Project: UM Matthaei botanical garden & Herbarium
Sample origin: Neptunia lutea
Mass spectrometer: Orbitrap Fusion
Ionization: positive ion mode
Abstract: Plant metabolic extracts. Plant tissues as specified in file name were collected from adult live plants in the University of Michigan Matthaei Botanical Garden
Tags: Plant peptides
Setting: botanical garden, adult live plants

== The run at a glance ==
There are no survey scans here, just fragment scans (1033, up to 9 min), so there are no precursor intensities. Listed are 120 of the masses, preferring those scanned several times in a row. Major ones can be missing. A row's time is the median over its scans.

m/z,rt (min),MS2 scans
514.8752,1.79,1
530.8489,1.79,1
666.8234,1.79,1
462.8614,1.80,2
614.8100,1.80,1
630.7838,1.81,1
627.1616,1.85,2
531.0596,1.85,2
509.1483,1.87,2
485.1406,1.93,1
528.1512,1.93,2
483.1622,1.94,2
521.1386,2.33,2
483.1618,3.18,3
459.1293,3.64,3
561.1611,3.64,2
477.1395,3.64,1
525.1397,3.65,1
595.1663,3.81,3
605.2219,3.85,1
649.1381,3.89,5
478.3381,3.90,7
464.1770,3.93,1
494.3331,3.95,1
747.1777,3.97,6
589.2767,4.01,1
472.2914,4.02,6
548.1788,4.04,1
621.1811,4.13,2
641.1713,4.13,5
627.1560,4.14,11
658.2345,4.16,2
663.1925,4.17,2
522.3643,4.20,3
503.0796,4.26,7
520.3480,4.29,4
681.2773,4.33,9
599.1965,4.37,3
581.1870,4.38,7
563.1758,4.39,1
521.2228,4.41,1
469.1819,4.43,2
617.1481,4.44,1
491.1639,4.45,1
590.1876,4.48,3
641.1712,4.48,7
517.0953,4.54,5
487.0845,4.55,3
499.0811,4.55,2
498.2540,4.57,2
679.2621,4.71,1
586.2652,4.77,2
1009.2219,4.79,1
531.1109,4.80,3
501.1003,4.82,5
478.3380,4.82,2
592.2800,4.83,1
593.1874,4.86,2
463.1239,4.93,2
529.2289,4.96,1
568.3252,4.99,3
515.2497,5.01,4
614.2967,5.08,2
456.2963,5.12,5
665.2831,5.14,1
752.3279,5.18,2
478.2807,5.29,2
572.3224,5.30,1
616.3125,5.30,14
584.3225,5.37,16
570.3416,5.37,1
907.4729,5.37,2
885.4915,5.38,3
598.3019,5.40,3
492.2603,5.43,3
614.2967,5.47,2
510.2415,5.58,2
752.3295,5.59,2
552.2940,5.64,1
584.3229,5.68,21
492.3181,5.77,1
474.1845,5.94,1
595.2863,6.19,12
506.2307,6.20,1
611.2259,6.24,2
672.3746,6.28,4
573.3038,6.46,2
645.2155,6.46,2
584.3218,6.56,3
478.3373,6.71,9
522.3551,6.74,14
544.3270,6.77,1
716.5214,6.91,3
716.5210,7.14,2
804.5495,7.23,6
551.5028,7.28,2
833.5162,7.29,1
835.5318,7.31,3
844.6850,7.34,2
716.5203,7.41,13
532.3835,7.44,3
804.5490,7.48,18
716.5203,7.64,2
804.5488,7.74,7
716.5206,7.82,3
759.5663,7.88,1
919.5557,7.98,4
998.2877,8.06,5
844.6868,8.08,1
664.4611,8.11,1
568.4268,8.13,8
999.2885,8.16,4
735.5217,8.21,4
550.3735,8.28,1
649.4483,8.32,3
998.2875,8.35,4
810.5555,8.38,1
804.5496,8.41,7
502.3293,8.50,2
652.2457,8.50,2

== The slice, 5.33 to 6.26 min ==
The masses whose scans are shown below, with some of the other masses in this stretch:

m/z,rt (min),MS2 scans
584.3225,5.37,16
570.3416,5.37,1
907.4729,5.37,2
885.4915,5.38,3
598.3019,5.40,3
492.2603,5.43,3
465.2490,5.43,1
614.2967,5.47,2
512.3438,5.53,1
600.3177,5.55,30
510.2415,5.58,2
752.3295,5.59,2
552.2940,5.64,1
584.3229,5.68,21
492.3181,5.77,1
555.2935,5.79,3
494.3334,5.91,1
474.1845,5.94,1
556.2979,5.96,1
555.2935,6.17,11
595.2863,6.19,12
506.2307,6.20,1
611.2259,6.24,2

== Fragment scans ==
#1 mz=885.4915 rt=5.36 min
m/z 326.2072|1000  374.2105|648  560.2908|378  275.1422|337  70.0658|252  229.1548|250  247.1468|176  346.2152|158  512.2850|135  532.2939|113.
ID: Tentative composition C44H73N2O16+. Another ion of the same compound would help confirm this. (p = 0.50).
Fragment ions:
- 560.2908 C23H46NO14+
- 512.2850 C26H42NO9+
- 374.2105 C25H28NO2+
- 346.2152 C24H28NO+
- 275.1422 C20H19O+
- 229.1548 C11H21N2O3+
- 70.0658 C4H8N+

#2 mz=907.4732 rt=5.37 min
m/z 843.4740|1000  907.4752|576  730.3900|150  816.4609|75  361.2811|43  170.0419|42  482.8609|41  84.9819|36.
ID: Tentative composition C47H71O17+. A better scan would help confirm this.

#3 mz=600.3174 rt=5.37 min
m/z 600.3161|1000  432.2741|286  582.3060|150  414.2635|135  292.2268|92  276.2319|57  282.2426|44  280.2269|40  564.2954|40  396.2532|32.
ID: Tentative composition C33H46NO9+. (p = 0.64).
Fragment ions:
- 600.3161 precursor
- 582.3060 C33H44NO8+ (loss of H2O)
- 564.2954 C33H42NO7+ (loss of 2 H2O)
- 432.2741 C25H38NO5+ (loss of C8H8O4)
- 414.2635 C25H36NO4+ (loss of C8H10O5)
- 396.2532 C25H34NO3+
- 292.2268 C18H30NO2+
- 282.2426 C17H32NO2+
- 280.2269 C17H30NO2+
- 276.2319 C18H30NO+

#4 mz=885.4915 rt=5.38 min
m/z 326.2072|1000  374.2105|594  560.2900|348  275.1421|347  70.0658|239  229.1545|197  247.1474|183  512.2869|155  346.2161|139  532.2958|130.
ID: Small ions: 70.0658 C4H8N+. Commonly read as 70.0658 (proline immonium), though other structures fit.

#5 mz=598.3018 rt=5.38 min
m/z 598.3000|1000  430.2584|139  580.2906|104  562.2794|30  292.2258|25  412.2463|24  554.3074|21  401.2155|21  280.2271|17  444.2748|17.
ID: Ranked ion formulas (unconfirmed): C33H44NO9+, score 0.51; C28H49NNaO9S+, score 0.48. Top candidate: [M+H]+ of C33H43NO9. Assuming C33H44NO9+: fragment formulas: 580.2906 C33H42NO8+, 562.2794 C33H40NO7+, 444.2748 C26H38NO5+, 430.2584 C25H36NO5+, 401.2155 C20H33O8+, 280.2271 C17H30NO2+. Precursor loses H2O to 580.2906, 2 H2O to 562.2794.

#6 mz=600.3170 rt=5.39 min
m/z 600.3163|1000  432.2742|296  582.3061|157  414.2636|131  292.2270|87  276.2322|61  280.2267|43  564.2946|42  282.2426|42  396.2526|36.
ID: Tentative composition C33H46NO9+. (p = 0.64).
Fragment ions:
- 600.3163 precursor
- 582.3061 C33H44NO8+ (loss of H2O)
- 564.2946 C33H42NO7+ (loss of 2 H2O)
- 432.2742 C25H38NO5+ (loss of C8H8O4)
- 414.2636 C25H36NO4+ (loss of C8H10O5)
- 396.2526 C25H34NO3+
- 292.2270 C18H30NO2+
- 282.2426 C17H32NO2+
- 280.2267 C17H30NO2+
- 276.2322 C18H30NO+

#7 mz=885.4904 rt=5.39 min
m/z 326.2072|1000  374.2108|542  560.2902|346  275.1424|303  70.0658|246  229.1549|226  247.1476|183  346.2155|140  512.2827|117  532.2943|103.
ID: Small ions: 70.0658 C4H8N+. Commonly read as 70.0658 (proline immonium), though other structures fit.

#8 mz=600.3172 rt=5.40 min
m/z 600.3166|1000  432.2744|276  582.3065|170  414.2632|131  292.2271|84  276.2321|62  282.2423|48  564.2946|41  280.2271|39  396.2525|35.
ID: Tentative composition C33H46NO9+. (p = 0.64).
Fragment ions:
- 600.3166 precursor
- 582.3065 C33H44NO8+ (loss of H2O)
- 564.2946 C33H42NO7+ (loss of 2 H2O)
- 432.2744 C25H38NO5+ (loss of C8H8O4)
- 414.2632 C25H36NO4+ (loss of C8H10O5)
- 396.2525 C25H34NO3+
- 292.2271 C18H30NO2+
- 282.2423 C17H32NO2+
- 280.2271 C17H30NO2+
- 276.2321 C18H30NO+

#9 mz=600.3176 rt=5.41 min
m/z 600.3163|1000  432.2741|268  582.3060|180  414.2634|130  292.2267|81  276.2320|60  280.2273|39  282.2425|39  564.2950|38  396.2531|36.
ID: Tentative composition C33H46NO9+. (p = 0.64).
Fragment ions:
- 600.3163 precursor
- 582.3060 C33H44NO8+ (loss of H2O)
- 564.2950 C33H42NO7+ (loss of 2 H2O)
- 432.2741 C25H38NO5+ (loss of C8H8O4)
- 414.2634 C25H36NO4+ (loss of C8H10O5)
- 396.2531 C25H34NO3+
- 292.2267 C18H30NO2+
- 282.2425 C17H32NO2+
- 280.2273 C17H30NO2+
- 276.2320 C18H30NO+

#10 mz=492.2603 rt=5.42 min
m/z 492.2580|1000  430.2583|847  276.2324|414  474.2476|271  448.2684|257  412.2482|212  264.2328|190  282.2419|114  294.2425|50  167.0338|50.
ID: Tentative composition C26H38NO8+. (p = 0.65). Likely class: Azepines.
Fragment ions:
- 492.2580 precursor
- 474.2476 C26H36NO7+ (loss of H2O)
- 448.2684 C25H38NO6+ (loss of CO2)
- 430.2583 C25H36NO5+ (loss of CH2O3)
- 412.2482 C25H34NO4+ (loss of CH4O4)
- 294.2425 C18H32NO2+ (loss of C8H6O6)
- 282.2419 C17H32NO2+
- 276.2324 C18H30NO+
- 264.2328 C17H30NO+
- 167.0338 C8H7O4+

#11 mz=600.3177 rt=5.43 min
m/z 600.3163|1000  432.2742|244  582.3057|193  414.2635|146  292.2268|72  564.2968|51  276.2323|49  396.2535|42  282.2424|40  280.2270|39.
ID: Tentative composition C33H46NO9+. (p = 0.64).
Fragment ions:
- 600.3163 precursor
- 582.3057 C33H44NO8+ (loss of H2O)
- 564.2968 C33H42NO7+ (loss of 2 H2O)
- 432.2742 C25H38NO5+ (loss of C8H8O4)
- 414.2635 C25H36NO4+ (loss of C8H10O5)
- 396.2535 C25H34NO3+
- 292.2268 C18H30NO2+
- 282.2424 C17H32NO2+
- 280.2270 C17H30NO2+
- 276.2323 C18H30NO+

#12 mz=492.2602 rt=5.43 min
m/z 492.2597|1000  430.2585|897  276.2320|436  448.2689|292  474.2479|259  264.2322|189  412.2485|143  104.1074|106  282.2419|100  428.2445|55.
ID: Tentative composition C26H38NO8+. (p = 0.65). Likely class: Azepines.
Fragment ions:
- 492.2597 precursor
- 474.2479 C26H36NO7+ (loss of H2O)
- 448.2689 C25H38NO6+ (loss of CO2)
- 430.2585 C25H36NO5+ (loss of CH2O3)
- 428.2445 C25H34NO5+ (loss of CH2O2 + H2O)
- 412.2485 C25H34NO4+ (loss of CH4O4)
- 282.2419 C17H32NO2+
- 276.2320 C18H30NO+
- 264.2322 C17H30NO+
- 104.1074 C5H14NO+

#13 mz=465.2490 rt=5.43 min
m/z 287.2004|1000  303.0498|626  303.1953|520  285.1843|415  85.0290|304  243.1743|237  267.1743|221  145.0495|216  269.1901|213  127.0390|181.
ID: Tentative composition C25H37O8+. (p = 0.59).
Fragment ions:
- 303.1953 C19H27O3+ (loss of C6H10O5)
- 287.2004 C19H27O2+ (loss of C6H10O6)
- 285.1843 C19H25O2+ (loss of C6H12O6)
- 269.1901 C19H25O+ (loss of C6H12O7)
- 267.1743 C19H23O+ (loss of C6H14O7)
- 243.1743 C17H23O+
- 145.0495 C6H9O4+
- 127.0390 C6H7O3+
- 85.0290 C4H5O2+

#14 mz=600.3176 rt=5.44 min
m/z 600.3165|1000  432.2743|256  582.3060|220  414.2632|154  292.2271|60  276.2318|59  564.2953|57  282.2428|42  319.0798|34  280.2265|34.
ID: Tentative composition C33H46NO9+. (p = 0.64).
Fragment ions:
- 600.3165 precursor
- 582.3060 C33H44NO8+ (loss of H2O)
- 564.2953 C33H42NO7+ (loss of 2 H2O)
- 432.2743 C25H38NO5+ (loss of C8H8O4)
- 414.2632 C25H36NO4+ (loss of C8H10O5)
- 292.2271 C18H30NO2+
- 282.2428 C17H32NO2+
- 280.2265 C17H30NO2+
- 276.2318 C18H30NO+

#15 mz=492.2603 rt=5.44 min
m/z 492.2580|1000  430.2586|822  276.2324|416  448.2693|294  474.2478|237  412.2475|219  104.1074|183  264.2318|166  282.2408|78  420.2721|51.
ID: Tentative composition C26H38NO8+. (p = 0.65). Likely class: Azepines.
Fragment ions:
- 492.2580 precursor
- 474.2478 C26H36NO7+ (loss of H2O)
- 448.2693 C25H38NO6+ (loss of CO2)
- 430.2586 C25H36NO5+ (loss of CH2O3)
- 412.2475 C25H34NO4+ (loss of CH4O4)
- 276.2324 C18H30NO+
- 264.2318 C17H30NO+
- 104.1074 C5H14NO+

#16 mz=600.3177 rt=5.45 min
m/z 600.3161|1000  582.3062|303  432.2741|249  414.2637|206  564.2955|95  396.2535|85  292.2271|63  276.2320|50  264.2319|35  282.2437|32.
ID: Tentative composition C33H46NO9+. (p = 0.64).
Fragment ions:
- 600.3161 precursor
- 582.3062 C33H44NO8+ (loss of H2O)
- 564.2955 C33H42NO7+ (loss of 2 H2O)
- 432.2741 C25H38NO5+ (loss of C8H8O4)
- 414.2637 C25H36NO4+ (loss of C8H10O5)
- 396.2535 C25H34NO3+
- 292.2271 C18H30NO2+
- 282.2437 C17H32NO2+
- 276.2320 C18H30NO+
- 264.2319 C17H30NO+

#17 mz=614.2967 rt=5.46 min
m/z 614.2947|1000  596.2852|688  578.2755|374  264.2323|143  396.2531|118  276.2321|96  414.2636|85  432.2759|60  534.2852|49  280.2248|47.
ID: Ranked ion formulas (unconfirmed): C33H44NO10+, score 0.76. Top candidate: [M+H]+ of C33H43NO10. Assuming C33H44NO10+: assigned product ions: 596.2852 C33H42NO9+, 578.2755 C33H40NO8+, 534.2852 C32H40NO6+, 432.2759 C25H38NO5+, 414.2636 C25H36NO4+, 396.2531 C25H34NO3+, 276.2321 C18H30NO+, 264.2323 C17H30NO+. Precursor loses H2O to 596.2852, 2 H2O to 578.2755.

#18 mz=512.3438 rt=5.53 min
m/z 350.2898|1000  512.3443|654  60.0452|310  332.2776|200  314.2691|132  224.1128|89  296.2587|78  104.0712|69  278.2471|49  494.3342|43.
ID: Ion C24H50NO10+, likely [M+H]+ of C24H49NO10; structure open. (p = 0.93).
Fragment ions:
- 512.3443 precursor
- 494.3342 C24H48NO9+ (loss of H2O)
- 350.2898 C18H40NO5+ (loss of C6H10O5)
- 314.2691 C18H36NO3+ (loss of C6H14O7)
- 278.2471 C18H32NO+
- 224.1128 C8H18NO6+
- 104.0712 C4H10NO2+
- 60.0452 C2H6NO+

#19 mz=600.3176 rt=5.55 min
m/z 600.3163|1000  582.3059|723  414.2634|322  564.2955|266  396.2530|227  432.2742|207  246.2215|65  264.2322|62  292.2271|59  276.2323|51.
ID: Tentative composition C33H46NO9+. (p = 0.64).
Fragment ions:
- 600.3163 precursor
- 582.3059 C33H44NO8+ (loss of H2O)
- 564.2955 C33H42NO7+ (loss of 2 H2O)
- 432.2742 C25H38NO5+ (loss of C8H8O4)
- 414.2634 C25H36NO4+ (loss of C8H10O5)
- 396.2530 C25H34NO3+
- 292.2271 C18H30NO2+
- 276.2323 C18H30NO+
- 264.2322 C17H30NO+
- 246.2215 C17H28N+

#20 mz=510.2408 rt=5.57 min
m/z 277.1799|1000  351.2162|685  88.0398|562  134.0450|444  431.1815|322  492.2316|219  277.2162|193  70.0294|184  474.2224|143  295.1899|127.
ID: Ranked ion formulas (unconfirmed): C28H36N3O4S+, score 0.08. Precursor loses H2O to 492.2316. Small ions: 88.0398 C3H6NO2+, 70.0294 C3H4NO+.

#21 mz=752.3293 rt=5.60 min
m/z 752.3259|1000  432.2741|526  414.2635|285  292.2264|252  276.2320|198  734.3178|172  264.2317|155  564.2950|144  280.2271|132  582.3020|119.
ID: Precursor loses H2O to 734.3178.

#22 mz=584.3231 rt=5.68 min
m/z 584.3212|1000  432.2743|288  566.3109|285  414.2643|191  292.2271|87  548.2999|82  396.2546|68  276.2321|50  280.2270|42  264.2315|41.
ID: Tentative composition C33H46NO8+. (p = 0.83).
Fragment ions:
- 584.3212 precursor
- 566.3109 C33H44NO7+ (loss of H2O)
- 548.2999 C33H42NO6+ (loss of 2 H2O)
- 432.2743 C25H38NO5+ (loss of C8H8O3)
- 414.2643 C25H36NO4+ (loss of C8H10O4)
- 396.2546 C25H34NO3+ (loss of C8H12O5)
- 292.2271 C18H30NO2+
- 280.2270 C17H30NO2+
- 276.2321 C18H30NO+
- 264.2315 C17H30NO+

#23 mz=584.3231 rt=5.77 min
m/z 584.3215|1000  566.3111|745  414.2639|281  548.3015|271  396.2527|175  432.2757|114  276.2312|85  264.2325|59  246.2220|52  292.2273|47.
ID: Tentative composition C33H46NO8+. A better scan would help confirm this. (p = 0.82).
Fragment ions:
- 584.3215 precursor
- 566.3111 C33H44NO7+ (loss of H2O)
- 548.3015 C33H42NO6+ (loss of 2 H2O)
- 432.2757 C25H38NO5+ (loss of C8H8O3)
- 414.2639 C25H36NO4+ (loss of C8H10O4)
- 396.2527 C25H34NO3+ (loss of C8H12O5)
- 292.2273 C18H30NO2+
- 276.2312 C18H30NO+
- 264.2325 C17H30NO+
- 246.2220 C17H28N+

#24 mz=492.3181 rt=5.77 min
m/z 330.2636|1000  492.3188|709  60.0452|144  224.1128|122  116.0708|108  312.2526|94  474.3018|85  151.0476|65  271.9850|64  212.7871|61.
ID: Tentative composition C24H46NO9+. (p = 0.68). Likely class: Fatty Acyls.
Fragment ions:
- 492.3188 precursor
- 330.2636 C18H36NO4+ (loss of C6H10O5)
- 312.2526 C18H34NO3+ (loss of C6H12O6)
- 224.1128 C8H18NO6+
- 116.0708 C5H10NO2+
- 60.0452 C2H6NO+

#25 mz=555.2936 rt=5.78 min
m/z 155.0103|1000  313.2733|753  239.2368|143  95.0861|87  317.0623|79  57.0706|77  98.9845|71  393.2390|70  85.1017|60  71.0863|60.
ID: Probably LPI 16:0, C25H49O12P, as [M+H-H2O]+. (p = 0.72).
Fragment ions:
- 393.2390 C19H38O6P+ (loss of C6H10O5)
- 317.0623 C9H18O10P+
- 313.2733 C19H37O3+
- 239.2368 C16H31O+
- 155.0103 C3H8O5P+
- 98.9845 H4O4P+
- 95.0861 C7H11+
- 85.1017 C6H13+
- 71.0863 C5H11+
- 57.0706 C4H9+

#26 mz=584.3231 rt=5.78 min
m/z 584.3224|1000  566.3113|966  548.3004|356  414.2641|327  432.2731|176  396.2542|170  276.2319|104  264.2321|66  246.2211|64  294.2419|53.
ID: Tentative composition C33H46NO8+. A better scan would help confirm this. (p = 0.82).
Fragment ions:
- 584.3224 precursor
- 566.3113 C33H44NO7+ (loss of H2O)
- 548.3004 C33H42NO6+ (loss of 2 H2O)
- 432.2731 C25H38NO5+ (loss of C8H8O3)
- 414.2641 C25H36NO4+ (loss of C8H10O4)
- 396.2542 C25H34NO3+ (loss of C8H12O5)
- 294.2419 C18H32NO2+
- 276.2319 C18H30NO+
- 264.2321 C17H30NO+
- 246.2211 C17H28N+

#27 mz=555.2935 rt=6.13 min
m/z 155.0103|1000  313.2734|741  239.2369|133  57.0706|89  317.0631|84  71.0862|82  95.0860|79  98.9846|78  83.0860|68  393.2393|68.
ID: Probably LPI 16:0, C25H49O12P, as [M+H-H2O]+. (p = 0.72).
Fragment ions:
- 393.2393 C19H38O6P+ (loss of C6H10O5)
- 317.0631 C9H18O10P+
- 313.2734 C19H37O3+
- 239.2369 C16H31O+
- 155.0103 C3H8O5P+
- 98.9846 H4O4P+
- 95.0860 C7H11+
- 83.0860 C6H11+
- 71.0862 C5H11+
- 57.0706 C4H9+

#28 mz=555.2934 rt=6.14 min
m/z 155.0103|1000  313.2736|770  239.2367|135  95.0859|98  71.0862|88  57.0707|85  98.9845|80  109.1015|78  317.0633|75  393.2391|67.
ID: Probably LPI 16:0, C25H49O12P, as [M+H-H2O]+. (p = 0.72).
Fragment ions:
- 393.2391 C19H38O6P+ (loss of C6H10O5)
- 317.0633 C9H18O10P+
- 313.2736 C19H37O3+
- 239.2367 C16H31O+
- 155.0103 C3H8O5P+
- 109.1015 C8H13+
- 98.9845 H4O4P+
- 95.0859 C7H11+
- 71.0862 C5H11+
- 57.0707 C4H9+

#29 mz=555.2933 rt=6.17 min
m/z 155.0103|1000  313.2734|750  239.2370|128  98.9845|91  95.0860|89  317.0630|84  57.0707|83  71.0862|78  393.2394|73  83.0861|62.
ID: Probably LPI 16:0, C25H49O12P, as [M+H-H2O]+. (p = 0.72).
Fragment ions:
- 393.2394 C19H38O6P+ (loss of C6H10O5)
- 317.0630 C9H18O10P+
- 313.2734 C19H37O3+
- 239.2370 C16H31O+
- 155.0103 C3H8O5P+
- 98.9845 H4O4P+
- 95.0860 C7H11+
- 83.0861 C6H11+
- 71.0862 C5H11+
- 57.0707 C4H9+

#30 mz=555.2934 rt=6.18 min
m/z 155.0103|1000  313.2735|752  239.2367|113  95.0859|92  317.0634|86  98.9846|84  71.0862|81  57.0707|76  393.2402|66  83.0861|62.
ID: Probably LPI 16:0, C25H49O12P, as [M+H-H2O]+. (p = 0.72).
Fragment ions:
- 393.2402 C19H38O6P+ (loss of C6H10O5)
- 317.0634 C9H18O10P+
- 313.2735 C19H37O3+
- 239.2367 C16H31O+
- 155.0103 C3H8O5P+
- 98.9846 H4O4P+
- 95.0859 C7H11+
- 83.0861 C6H11+
- 71.0862 C5H11+
- 57.0707 C4H9+

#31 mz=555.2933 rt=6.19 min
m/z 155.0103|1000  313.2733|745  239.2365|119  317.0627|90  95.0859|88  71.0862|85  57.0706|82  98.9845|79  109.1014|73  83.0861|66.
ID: Probably LPI 16:0, C25H49O12P, as [M+H-H2O]+. (p = 0.72).
Fragment ions:
- 317.0627 C9H18O10P+
- 313.2733 C19H37O3+
- 239.2365 C16H31O+
- 155.0103 C3H8O5P+
- 109.1014 C8H13+
- 98.9845 H4O4P+
- 95.0859 C7H11+
- 83.0861 C6H11+
- 71.0862 C5H11+
- 57.0706 C4H9+

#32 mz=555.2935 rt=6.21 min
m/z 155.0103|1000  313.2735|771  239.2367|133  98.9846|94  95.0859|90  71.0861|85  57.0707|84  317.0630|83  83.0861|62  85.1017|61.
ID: Probably LPI 16:0, C25H49O12P, as [M+H-H2O]+. (p = 0.72).
Fragment ions:
- 317.0630 C9H18O10P+
- 313.2735 C19H37O3+
- 239.2367 C16H31O+
- 155.0103 C3H8O5P+
- 98.9846 H4O4P+
- 95.0859 C7H11+
- 85.1017 C6H13+
- 83.0861 C6H11+
- 71.0861 C5H11+
- 57.0707 C4H9+

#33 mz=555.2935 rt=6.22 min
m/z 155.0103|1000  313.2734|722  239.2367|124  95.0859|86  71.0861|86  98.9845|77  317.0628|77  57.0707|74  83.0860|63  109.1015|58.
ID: Probably LPI 16:0, C25H49O12P, as [M+H-H2O]+. (p = 0.72).
Fragment ions:
- 317.0628 C9H18O10P+
- 313.2734 C19H37O3+
- 239.2367 C16H31O+
- 155.0103 C3H8O5P+
- 109.1015 C8H13+
- 98.9845 H4O4P+
- 95.0859 C7H11+
- 83.0860 C6H11+
- 71.0861 C5H11+
- 57.0707 C4H9+

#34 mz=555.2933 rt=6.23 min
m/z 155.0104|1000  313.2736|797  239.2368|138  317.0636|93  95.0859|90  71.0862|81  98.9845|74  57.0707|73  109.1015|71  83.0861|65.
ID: Probably LPI 16:0, C25H49O12P, as [M+H-H2O]+. (p = 0.72).
Fragment ions:
- 317.0636 C9H18O10P+
- 313.2736 C19H37O3+
- 239.2368 C16H31O+
- 155.0104 C3H8O5P+
- 109.1015 C8H13+
- 98.9845 H4O4P+
- 95.0859 C7H11+
- 83.0861 C6H11+
- 71.0862 C5H11+
- 57.0707 C4H9+

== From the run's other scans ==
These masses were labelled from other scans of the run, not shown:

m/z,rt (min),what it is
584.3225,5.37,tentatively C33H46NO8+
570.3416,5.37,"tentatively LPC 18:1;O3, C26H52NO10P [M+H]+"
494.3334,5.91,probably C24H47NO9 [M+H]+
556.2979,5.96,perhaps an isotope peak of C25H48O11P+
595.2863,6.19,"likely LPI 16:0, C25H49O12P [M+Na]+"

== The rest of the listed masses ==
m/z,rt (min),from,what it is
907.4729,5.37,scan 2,tentatively C47H71O17+
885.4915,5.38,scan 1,tentatively C44H73N2O16+
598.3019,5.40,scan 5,no label
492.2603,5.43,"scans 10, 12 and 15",tentatively C26H38NO8+
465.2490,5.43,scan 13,tentatively C25H37O8+
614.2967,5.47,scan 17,no label
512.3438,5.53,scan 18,probably C24H49NO10 [M+H]+
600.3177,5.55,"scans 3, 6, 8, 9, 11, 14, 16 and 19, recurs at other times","tentatively C33H46NO9+ (perhaps background, or a peak's tail)"
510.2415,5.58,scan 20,no label
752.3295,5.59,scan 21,no label
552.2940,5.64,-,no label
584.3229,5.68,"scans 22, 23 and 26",tentatively C33H46NO8+
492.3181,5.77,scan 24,tentatively C24H46NO9+
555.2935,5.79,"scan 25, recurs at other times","likely LPI 16:0, C25H49O12P [M+H-H2O]+ (perhaps background, or a peak's tail)"
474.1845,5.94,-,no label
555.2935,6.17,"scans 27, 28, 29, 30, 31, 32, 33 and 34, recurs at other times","likely LPI 16:0, C25H49O12P [M+H-H2O]+ (perhaps background, or a peak's tail)"
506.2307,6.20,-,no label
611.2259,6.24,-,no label